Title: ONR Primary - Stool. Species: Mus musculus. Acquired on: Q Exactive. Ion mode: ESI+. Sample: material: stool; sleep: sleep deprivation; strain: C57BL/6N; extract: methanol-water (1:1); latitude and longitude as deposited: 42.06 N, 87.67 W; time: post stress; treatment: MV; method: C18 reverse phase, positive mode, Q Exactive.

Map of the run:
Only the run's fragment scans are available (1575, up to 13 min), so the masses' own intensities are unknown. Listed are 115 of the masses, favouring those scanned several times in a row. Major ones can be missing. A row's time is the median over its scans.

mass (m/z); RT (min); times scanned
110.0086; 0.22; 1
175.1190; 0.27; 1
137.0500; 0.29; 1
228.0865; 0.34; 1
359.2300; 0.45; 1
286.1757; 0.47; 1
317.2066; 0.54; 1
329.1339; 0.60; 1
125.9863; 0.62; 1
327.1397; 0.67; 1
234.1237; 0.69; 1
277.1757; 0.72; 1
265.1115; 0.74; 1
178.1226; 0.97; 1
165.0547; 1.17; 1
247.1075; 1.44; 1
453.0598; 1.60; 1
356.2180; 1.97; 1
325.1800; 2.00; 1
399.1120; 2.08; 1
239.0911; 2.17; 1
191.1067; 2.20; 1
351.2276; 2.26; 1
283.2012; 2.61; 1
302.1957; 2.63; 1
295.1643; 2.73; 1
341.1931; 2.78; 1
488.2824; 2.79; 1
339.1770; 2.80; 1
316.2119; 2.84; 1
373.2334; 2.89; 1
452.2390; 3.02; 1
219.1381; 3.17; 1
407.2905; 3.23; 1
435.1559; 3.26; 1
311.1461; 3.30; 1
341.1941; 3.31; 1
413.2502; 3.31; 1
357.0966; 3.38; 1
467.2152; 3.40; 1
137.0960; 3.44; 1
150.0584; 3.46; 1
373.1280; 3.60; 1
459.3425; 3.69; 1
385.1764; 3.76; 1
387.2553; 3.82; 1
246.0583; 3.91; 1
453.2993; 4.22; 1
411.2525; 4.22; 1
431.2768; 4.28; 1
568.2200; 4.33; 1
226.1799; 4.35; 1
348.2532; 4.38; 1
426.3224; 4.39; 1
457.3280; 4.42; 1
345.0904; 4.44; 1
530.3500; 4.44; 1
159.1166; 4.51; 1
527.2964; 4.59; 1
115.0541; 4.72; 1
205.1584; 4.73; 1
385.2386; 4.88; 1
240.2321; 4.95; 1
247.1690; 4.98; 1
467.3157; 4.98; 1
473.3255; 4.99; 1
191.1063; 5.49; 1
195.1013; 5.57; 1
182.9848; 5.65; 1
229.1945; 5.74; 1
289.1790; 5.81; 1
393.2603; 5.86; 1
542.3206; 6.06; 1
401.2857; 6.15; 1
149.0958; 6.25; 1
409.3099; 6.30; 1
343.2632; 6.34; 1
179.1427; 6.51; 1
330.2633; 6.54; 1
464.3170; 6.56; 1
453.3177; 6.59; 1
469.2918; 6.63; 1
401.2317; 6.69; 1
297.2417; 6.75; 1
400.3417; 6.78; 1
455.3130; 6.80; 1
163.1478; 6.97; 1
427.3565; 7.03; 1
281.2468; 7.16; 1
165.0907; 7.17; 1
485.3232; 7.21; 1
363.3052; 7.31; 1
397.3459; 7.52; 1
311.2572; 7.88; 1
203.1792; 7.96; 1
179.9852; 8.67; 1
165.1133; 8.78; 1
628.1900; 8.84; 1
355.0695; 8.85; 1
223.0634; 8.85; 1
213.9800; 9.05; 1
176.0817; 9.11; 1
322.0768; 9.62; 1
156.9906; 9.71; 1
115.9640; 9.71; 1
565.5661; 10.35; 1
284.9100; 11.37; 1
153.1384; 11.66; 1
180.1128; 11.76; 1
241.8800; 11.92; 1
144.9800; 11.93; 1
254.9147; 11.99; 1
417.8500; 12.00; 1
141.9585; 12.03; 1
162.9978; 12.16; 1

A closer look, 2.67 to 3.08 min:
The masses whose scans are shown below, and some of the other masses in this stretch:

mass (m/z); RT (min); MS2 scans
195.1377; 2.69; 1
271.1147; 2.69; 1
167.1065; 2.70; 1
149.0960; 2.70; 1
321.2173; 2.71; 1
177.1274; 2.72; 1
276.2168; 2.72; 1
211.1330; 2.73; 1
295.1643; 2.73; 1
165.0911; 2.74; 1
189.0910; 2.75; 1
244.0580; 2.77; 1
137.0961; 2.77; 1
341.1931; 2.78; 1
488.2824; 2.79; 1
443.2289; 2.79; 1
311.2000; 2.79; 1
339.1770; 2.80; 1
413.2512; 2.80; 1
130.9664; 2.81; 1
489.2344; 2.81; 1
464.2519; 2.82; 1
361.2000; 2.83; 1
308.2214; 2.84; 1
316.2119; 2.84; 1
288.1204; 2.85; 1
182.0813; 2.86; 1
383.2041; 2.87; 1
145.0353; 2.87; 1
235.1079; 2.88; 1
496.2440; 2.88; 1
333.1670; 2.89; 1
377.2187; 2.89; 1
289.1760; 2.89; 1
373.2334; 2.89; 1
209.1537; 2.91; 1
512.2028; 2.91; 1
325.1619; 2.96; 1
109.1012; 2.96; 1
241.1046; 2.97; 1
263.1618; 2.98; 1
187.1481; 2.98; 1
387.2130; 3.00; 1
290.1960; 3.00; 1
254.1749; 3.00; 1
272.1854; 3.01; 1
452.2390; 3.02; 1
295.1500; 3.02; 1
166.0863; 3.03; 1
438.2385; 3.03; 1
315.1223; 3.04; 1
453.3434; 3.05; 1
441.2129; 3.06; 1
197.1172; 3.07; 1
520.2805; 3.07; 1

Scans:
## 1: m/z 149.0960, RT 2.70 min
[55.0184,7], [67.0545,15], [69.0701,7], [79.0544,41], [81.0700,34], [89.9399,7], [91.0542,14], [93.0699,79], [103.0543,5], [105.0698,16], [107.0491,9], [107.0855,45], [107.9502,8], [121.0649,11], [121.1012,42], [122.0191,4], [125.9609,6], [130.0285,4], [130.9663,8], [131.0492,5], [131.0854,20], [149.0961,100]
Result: Ion formula C10H13O+; adduct and structure open. Confidence 1.00.
Fragment ions:
  55.0184 C3H3O+
  67.0545 C5H7+
  69.0701 C5H9+
  79.0544 C6H7+
  81.0700 C6H9+
  91.0542 C7H7+
  93.0699 C7H9+
  103.0543 C8H7+
  105.0698 C8H9+
  107.0491 C7H7O+
  107.0855 C8H11+
  121.0649 C8H9O+
  121.1012 C9H13+
  131.0854 C10H11+
  149.0961 precursor

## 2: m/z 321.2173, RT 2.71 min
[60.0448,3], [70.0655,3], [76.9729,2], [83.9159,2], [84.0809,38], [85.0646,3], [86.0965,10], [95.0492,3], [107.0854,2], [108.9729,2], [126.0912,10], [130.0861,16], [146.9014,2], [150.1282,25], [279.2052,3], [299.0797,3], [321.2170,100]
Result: Ion formula C18H29N2O3+; adduct and structure open. This ion alone may not settle the call. Confidence 0.94.
Fragment ions:
  60.0448 C2H6NO+
  70.0655 C4H8N+
  84.0809 C5H10N+
  85.0646 C5H9O+
  86.0965 C5H12N+
  95.0492 C6H7O+
  107.0854 C8H11+
  126.0912 C7H12NO+
  130.0861 C6H12NO2+
  150.1282 C10H16N+
  321.2170 precursor

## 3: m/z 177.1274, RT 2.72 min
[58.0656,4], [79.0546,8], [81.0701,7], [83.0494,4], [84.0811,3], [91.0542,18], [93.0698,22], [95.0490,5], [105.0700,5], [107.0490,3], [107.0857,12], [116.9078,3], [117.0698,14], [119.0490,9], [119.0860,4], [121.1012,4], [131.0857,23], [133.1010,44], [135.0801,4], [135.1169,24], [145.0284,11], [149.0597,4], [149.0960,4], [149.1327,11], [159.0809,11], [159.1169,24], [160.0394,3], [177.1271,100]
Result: Ion formula C12H17O+; adduct and structure open. Confidence 1.00.
Fragment ions:
  79.0546 C6H7+
  81.0701 C6H9+
  83.0494 C5H7O+
  91.0542 C7H7+
  93.0698 C7H9+
  95.0490 C6H7O+
  105.0700 C8H9+
  107.0490 C7H7O+
  107.0857 C8H11+
  117.0698 C9H9+
  119.0490 C8H7O+
  119.0860 C9H11+
  121.1012 C9H13+
  131.0857 C10H11+
  133.1010 C10H13+
  135.0801 C9H11O+
  135.1169 C10H15+
  149.0960 C10H13O+
  149.1327 C11H17+
  159.1169 C12H15+
  177.1271 precursor

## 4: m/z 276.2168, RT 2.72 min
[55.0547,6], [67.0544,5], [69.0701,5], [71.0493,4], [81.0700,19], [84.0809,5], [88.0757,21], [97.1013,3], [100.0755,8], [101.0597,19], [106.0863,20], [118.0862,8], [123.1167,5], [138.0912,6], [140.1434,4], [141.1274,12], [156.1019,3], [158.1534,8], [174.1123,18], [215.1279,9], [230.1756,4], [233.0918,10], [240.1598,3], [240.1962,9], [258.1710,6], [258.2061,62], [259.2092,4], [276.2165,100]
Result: Ion formula C14H30NO4+; adduct and structure open. Confidence 1.00.
Fragment ions:
  55.0547 C4H7+
  67.0544 C5H7+
  69.0701 C5H9+
  71.0493 C4H7O+
  81.0700 C6H9+
  84.0809 C5H10N+
  88.0757 C4H10NO+
  97.1013 C7H13+
  100.0755 C5H10NO+
  101.0597 C5H9O2+
  106.0863 C4H12NO2+
  118.0862 C5H12NO2+
  123.1167 C9H15+
  138.0912 C8H12NO+
  140.1434 C9H18N+
  141.1274 C9H17O+
  158.1534 C9H20NO+
  174.1123 C8H16NO3+
  230.1756 C12H24NO3+
  240.1962 C14H26NO2+
  258.2061 C14H28NO3+
  276.2165 precursor

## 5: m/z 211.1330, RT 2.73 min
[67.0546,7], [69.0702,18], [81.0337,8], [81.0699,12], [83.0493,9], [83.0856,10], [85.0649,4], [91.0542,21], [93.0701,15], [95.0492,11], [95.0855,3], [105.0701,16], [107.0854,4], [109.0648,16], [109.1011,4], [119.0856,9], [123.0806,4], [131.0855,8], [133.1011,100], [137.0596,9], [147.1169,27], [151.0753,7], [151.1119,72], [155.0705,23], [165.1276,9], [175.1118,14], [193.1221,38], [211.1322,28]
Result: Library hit: Jasmonic acid; C12H18O3; [M+H]+; CCC=CCC1C(=O)CCC1CC(=O)O. (Fatty Acyls).
Fragment ions:
  67.0546 C5H7+
  69.0702 C5H9+ (*CC=CCC)
  81.0699 C6H9+
  83.0493 C5H7O+
  85.0649 C5H9O+
  91.0542 C7H7+
  93.0701 C7H9+
  95.0492 C6H7O+
  95.0855 C7H11+
  105.0701 C8H9+
  107.0854 C8H11+
  109.0648 C7H9O+
  109.1011 C8H13+
  119.0856 C9H11+
  123.0806 C8H11O+
  131.0855 C10H11+
  133.1011 C10H13+
  137.0596 C8H9O2+
  147.1169 C11H15+
  151.0753 C9H11O2+
  151.1119 C10H15O+ (*C1CCC(=O)C1CC=CCC)
  155.0705 C8H11O3+ (*CC1C(=O)CCC1CC(=O)O)
  165.1276 C11H17O+
  175.1118 C12H15O+
  193.1221 C12H17O2+
  211.1322 precursor

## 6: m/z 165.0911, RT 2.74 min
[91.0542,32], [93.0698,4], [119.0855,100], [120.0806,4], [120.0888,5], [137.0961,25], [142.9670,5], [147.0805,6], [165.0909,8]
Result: Ion formula C10H13O2+; adduct and structure open. Confidence 1.00.
Fragment ions:
  91.0542 C7H7+
  119.0855 C9H11+
  137.0961 C9H13O+
  147.0805 C10H11O+
  165.0909 precursor

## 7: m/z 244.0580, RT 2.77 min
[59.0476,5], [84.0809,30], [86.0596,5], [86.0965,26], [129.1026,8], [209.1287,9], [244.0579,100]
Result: Tentative composition C11H11NNaO4+. This ion alone may not settle the call.

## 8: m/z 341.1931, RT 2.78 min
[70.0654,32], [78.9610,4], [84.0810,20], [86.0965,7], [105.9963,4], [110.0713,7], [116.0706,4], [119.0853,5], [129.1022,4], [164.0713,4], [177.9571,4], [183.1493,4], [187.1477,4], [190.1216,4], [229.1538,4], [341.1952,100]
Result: By mass alone: 129.1022 C6H13N2O+, 119.0853 C9H11+, 116.0706 C5H10NO2+, 110.0713 C5H8N3+, 86.0965 C5H12N+, 84.0810 C5H10N+, 70.0654 C4H8N+. Often a marker: 110.0713 (histidine immonium), 86.0965 (leucine or isoleucine immonium), 84.0810 (lysine or pipecolate immonium); isomers are possible. Tentative formulas, best first: C14H25N6O4+ 0.10.

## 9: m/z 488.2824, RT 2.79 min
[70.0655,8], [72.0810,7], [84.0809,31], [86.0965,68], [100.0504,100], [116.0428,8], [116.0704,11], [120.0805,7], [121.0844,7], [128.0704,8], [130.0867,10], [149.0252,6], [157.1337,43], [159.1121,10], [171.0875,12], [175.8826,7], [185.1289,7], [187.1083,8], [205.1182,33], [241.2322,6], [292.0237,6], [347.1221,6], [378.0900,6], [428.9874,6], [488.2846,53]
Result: By mass alone: 171.0875 C6H11N4O2+, 157.1337 C8H17N2O+, 130.0867 C6H12NO2+, 128.0704 C6H10NO2+, 120.0805 C8H10N+, 116.0704 C5H10NO2+, 100.0504 C3H6N3O+, 86.0965 C5H12N+, 84.0809 C5H10N+, 72.0810 C4H10N+, 70.0655 C4H8N+. Often a marker: 86.0965 (leucine or isoleucine immonium), 84.0809 (lysine or pipecolate immonium); isomers are possible.

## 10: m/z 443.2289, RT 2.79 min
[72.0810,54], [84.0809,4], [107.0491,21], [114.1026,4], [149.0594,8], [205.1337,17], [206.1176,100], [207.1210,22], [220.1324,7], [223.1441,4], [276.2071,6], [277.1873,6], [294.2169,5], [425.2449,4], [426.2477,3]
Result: By mass alone: 107.0491 C7H7O+, 72.0810 C4H10N+. Tentative formulas, best first: C23H31N4O5+ 0.18.

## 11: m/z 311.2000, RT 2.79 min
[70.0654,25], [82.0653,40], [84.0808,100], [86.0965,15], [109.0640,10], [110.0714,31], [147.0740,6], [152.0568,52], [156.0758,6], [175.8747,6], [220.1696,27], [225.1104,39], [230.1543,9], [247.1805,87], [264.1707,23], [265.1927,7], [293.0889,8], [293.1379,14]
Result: By mass alone: 110.0714 C5H8N3+, 86.0965 C5H12N+, 84.0808 C5H10N+, 82.0653 C5H8N+, 70.0654 C4H8N+. Often a marker: 110.0714 (histidine immonium), 86.0965 (leucine or isoleucine immonium), 84.0808 (lysine or pipecolate immonium); isomers are possible.

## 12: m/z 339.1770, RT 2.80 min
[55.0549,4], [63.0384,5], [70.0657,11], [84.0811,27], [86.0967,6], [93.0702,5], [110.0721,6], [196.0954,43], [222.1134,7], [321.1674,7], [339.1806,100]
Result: Mass differences fit H2O to 321.1674. By mass alone: 93.0702 C7H9+, 86.0967 C5H12N+, 84.0811 C5H10N+, 70.0657 C4H8N+, 55.0549 C4H7+. Often a marker: 84.0811 (lysine or pipecolate immonium), 70.0657 (proline immonium); isomers are possible.

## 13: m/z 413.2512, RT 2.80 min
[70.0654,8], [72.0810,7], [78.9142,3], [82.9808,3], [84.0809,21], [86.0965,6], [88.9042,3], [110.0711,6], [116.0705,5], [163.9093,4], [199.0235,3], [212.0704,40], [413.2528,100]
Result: By mass alone: 116.0705 C5H10NO2+, 110.0711 C5H8N3+, 86.0965 C5H12N+, 84.0809 C5H10N+, 72.0810 C4H10N+, 70.0654 C4H8N+. Often a marker: 86.0965 (leucine or isoleucine immonium), 84.0809 (lysine or pipecolate immonium), 70.0654 (proline immonium); isomers are possible.

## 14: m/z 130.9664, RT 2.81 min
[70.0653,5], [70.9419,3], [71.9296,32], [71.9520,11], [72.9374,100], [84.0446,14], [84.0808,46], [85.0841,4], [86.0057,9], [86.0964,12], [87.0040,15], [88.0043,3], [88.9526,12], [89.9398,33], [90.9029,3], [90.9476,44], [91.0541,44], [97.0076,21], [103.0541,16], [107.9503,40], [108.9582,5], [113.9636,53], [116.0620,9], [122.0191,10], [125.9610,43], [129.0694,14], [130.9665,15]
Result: Likely iron adduct ion: FeC2H5NO2+. Confidence 0.97.

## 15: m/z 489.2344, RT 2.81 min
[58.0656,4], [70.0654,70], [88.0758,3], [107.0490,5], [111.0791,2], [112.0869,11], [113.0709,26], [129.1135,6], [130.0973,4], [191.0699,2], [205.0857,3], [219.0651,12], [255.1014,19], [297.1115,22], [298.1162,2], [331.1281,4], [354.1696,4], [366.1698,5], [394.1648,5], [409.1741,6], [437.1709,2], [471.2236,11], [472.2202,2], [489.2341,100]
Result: Mass differences fit H2O to 471.2236. By mass alone: 130.0973 C5H12N3O+, 129.1135 C5H13N4+, 113.0709 C5H9N2O+, 112.0869 C5H10N3+, 107.0490 C7H7O+, 70.0654 C4H8N+, 58.0656 C3H8N+. Often a marker: 70.0654 (proline immonium); isomers are possible. Tentative formulas, best first: C24H33N4O7+ 0.21.

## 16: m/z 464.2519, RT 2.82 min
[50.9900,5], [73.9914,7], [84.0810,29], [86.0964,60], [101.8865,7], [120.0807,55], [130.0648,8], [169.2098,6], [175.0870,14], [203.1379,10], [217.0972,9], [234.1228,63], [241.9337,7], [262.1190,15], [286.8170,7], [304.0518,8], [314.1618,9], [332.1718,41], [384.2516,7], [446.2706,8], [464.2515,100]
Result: C22H34N5O6+; most likely C22H33N5O6 as [M+H]+. No structure assigned. A better scan would help confirm this. Confidence 0.75.
Fragment ions:
  84.0810 C5H10N+
  86.0964 C5H12N+
  120.0807 C8H10N+
  130.0648 C9H8N+
  175.0870 C10H11N2O+
  217.0972 C12H13N2O2+
  234.1228 C12H16N3O2+
  262.1190 C13H16N3O3+
  314.1618 C16H20N5O2+
  332.1718 C16H22N5O3+
  464.2515 precursor
Ranked candidates for C22H33N5O6 [M+H]+:
  CC(C)CC(NC(=O)C(Cc1ccccc1)NC(=O)C(N)CC(N)=O)C(=O)NC(C)C(=O)O (in silico): 9%
  CCC(C)C(NC(=O)C(Cc1ccccc1)NC(=O)C(N)CC(N)=O)C(=O)NC(C)C(=O)O (in silico): 4%
  other: 87%

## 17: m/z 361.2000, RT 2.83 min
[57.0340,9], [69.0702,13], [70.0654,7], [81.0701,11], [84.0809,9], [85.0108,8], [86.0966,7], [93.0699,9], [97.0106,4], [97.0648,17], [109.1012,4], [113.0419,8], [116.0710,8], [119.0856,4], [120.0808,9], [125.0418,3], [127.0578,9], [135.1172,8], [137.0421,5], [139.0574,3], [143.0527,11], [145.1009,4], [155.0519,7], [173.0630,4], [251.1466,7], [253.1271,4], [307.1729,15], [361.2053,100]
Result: By mass alone: 145.1009 C11H13+, 135.1172 C10H15+, 120.0808 C8H10N+, 119.0856 C9H11+, 116.0710 C5H10NO2+, 109.1012 C8H13+, 97.0648 C6H9O+, 93.0699 C7H9+, 86.0966 C5H12N+, 84.0809 C5H10N+, 81.0701 C6H9+, 70.0654 C4H8N+, 69.0702 C5H9+, 57.0340 C3H5O+. Often a marker: 120.0808 (phenylalanine immonium), 86.0966 (leucine or isoleucine immonium), 84.0809 (lysine or pipecolate immonium); isomers are possible.

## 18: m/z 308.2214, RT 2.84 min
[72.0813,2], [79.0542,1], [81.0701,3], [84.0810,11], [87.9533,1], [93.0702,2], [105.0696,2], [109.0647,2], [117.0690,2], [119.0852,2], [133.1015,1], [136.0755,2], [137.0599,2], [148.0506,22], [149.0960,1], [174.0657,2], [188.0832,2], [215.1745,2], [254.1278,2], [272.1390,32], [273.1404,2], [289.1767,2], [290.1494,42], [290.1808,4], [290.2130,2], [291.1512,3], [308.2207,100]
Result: Ion formula C18H30NO3+; adduct and structure open. A better scan would help confirm this.

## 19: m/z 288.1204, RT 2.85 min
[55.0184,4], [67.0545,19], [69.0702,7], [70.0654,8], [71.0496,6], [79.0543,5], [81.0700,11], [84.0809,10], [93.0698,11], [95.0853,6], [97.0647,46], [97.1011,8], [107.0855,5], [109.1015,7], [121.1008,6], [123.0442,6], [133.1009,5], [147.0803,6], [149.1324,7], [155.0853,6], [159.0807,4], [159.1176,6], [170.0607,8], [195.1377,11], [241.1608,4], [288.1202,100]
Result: Tentative composition C14H19NNaO4+. A better scan would help confirm this. Confidence 0.73.
Fragment ions:
  55.0184 C3H3O+
  67.0545 C5H7+
  69.0702 C5H9+
  70.0654 C4H8N+
  71.0496 C4H7O+
  79.0543 C6H7+
  81.0700 C6H9+
  84.0809 C5H10N+
  93.0698 C7H9+
  95.0853 C7H11+
  97.0647 C6H9O+
  97.1011 C7H13+
  107.0855 C8H11+
  109.1015 C8H13+
  121.1008 C9H13+
  123.0442 C7H7O2+
  133.1009 C10H13+
  147.0803 C10H11O+
  149.1324 C11H17+
  155.0853 C12H11+
  159.0807 C11H11O+
  159.1176 C12H15+
  170.0607 C11H8NO+
  195.1377 C12H19O2+
  288.1202 precursor
Ranked candidates for C14H19NO4 [M+Na]+:
  (4-nitrophenyl) octanoate, CCCCCCCC(=O)Oc1ccc([N+](=O)[O-])cc1: 18%
  CNC(=O)CC(C(=O)O)c1ccc(OC(C)C)cc1: 4%
  other: 78%

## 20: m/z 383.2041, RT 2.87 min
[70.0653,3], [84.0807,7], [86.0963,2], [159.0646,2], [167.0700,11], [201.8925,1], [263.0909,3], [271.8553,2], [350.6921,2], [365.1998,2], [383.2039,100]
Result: By mass alone: 86.0963 C5H12N+, 84.0807 C5H10N+, 70.0653 C4H8N+. Often a marker: 86.0963 (leucine or isoleucine immonium), 84.0807 (lysine or pipecolate immonium), 70.0653 (proline immonium); isomers are possible.

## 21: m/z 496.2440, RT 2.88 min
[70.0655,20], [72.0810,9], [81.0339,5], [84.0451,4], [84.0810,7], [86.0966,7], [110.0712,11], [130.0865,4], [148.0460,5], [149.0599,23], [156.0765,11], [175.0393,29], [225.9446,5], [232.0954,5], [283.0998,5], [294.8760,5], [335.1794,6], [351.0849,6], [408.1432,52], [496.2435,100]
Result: C27H34N3O6+; most likely C27H33N3O6 as [M+H]+. No structure assigned. A better scan would help confirm this. Confidence 0.91.
Fragment ions:
  70.0655 C4H8N+
  72.0810 C4H10N+
  81.0339 C5H5O+
  84.0451 C4H6NO+
  84.0810 C5H10N+
  86.0966 C5H12N+
  110.0712 C5H8N3+
  130.0865 C6H12NO2+
  149.0599 C9H9O2+
  156.0765 C6H10N3O2+
  175.0393 C10H7O3+
  335.1794 C26H23+
  408.1432 C23H22NO6+
  496.2435 precursor
Ranked candidates for C27H33N3O6 [M+H]+:
  COc1ccc2cc1Oc1cc(cc(OC)c1O)C=CC(=O)NCCCCNCCCNC(=O)C=C2: 6%
  COc1cc2ccc1Oc1cc(cc(OC)c1O)C=CC(=O)NCCCCNCCCNC(=O)C=C2 (in silico): 4%
  COc1c2ccc(c1OC)Oc1cc(ccc1O)C=CC(=O)NCCCNCCCCNC(=O)C=C2: 3%
  other: 87%

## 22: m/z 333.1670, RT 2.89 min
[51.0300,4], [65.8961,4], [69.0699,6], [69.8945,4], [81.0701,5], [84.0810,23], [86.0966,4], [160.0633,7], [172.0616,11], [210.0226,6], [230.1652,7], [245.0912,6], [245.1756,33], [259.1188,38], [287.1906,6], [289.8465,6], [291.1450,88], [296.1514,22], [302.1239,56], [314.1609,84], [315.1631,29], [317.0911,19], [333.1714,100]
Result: By mass alone: 172.0616 C8H6N5+, 86.0966 C5H12N+, 84.0810 C5H10N+, 81.0701 C6H9+, 69.0699 C5H9+. Often a marker: 84.0810 (lysine or pipecolate immonium); isomers are possible.

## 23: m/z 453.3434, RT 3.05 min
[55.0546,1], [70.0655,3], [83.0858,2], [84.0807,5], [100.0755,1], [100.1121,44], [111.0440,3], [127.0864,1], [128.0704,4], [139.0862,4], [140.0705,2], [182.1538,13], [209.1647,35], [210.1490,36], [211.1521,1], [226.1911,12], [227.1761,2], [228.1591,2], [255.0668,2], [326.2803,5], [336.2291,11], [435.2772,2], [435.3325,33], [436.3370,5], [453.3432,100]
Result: Ion formula C24H45N4O4+; adduct and structure open. Confidence 0.99.
Fragment ions:
  70.0655 C4H8N+
  83.0858 C6H11+
  84.0807 C5H10N+
  100.1121 C6H14N+
  111.0440 C6H7O2+
  128.0704 C6H10NO2+
  139.0862 C7H11N2O+
  182.1538 C11H20NO+
  209.1647 C12H21N2O+
  210.1490 C12H20NO2+
  226.1911 C12H24N3O+
  227.1761 C12H23N2O2+
  326.2803 C18H36N3O2+
  435.3325 C24H43N4O3+
  453.3432 precursor

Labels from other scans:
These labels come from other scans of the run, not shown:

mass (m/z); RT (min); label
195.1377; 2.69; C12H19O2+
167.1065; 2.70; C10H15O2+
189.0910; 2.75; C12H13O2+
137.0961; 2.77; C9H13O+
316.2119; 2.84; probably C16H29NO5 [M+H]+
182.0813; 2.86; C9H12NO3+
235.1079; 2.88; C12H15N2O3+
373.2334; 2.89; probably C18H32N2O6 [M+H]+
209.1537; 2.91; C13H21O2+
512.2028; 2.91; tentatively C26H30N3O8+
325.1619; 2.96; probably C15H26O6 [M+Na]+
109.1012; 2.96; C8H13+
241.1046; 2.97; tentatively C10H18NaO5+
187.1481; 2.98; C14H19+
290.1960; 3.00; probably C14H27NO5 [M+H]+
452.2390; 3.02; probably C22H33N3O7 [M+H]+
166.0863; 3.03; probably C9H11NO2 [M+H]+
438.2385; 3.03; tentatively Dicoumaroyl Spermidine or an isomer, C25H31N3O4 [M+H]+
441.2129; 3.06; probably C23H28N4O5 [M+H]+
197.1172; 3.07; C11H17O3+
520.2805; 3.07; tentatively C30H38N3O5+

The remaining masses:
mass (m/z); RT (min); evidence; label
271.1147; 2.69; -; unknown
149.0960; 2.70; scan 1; C10H13O+
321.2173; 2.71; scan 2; probably C18H29N2O3+
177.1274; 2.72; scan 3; C12H17O+
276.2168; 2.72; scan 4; C14H30NO4+
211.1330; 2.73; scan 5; putatively Jasmonic acid, C12H18O3 [M+H]+
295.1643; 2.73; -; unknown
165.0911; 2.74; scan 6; C10H13O2+
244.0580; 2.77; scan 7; tentatively C11H11NNaO4+
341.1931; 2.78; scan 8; unknown
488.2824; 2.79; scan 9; unknown
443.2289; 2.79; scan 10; unknown
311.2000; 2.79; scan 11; unknown
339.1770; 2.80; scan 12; unknown
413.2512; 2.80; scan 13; unknown
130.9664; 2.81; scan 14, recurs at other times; probably an iron adduct ion (perhaps background, or a peak's tail)
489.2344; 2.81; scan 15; unknown
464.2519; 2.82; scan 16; probably C22H33N5O6 [M+H]+
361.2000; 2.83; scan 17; unknown
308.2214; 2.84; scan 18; probably C18H30NO3+
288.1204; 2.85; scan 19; tentatively C14H19NNaO4+
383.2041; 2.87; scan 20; unknown
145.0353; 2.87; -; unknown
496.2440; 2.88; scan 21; probably C27H33N3O6 [M+H]+
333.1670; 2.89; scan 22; unknown
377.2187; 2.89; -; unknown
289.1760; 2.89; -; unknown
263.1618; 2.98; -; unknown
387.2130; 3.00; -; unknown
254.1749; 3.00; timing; probably [M+H-2H2O]+ of the molecule that gives 290.1960 (C14H27NO5)
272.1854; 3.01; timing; probably [M+H-H2O]+ of the molecule that gives 290.1960 (C14H27NO5)
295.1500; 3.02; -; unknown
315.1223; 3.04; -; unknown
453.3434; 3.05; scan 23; C24H45N4O4+

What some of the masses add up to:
- At 3.00 min, 3 masses probably come from one molecule, C14H27NO5: 290.1960 [M+H]+, 272.1854 [M+H-H2O]+ and 254.1749 [M+H-2H2O]+.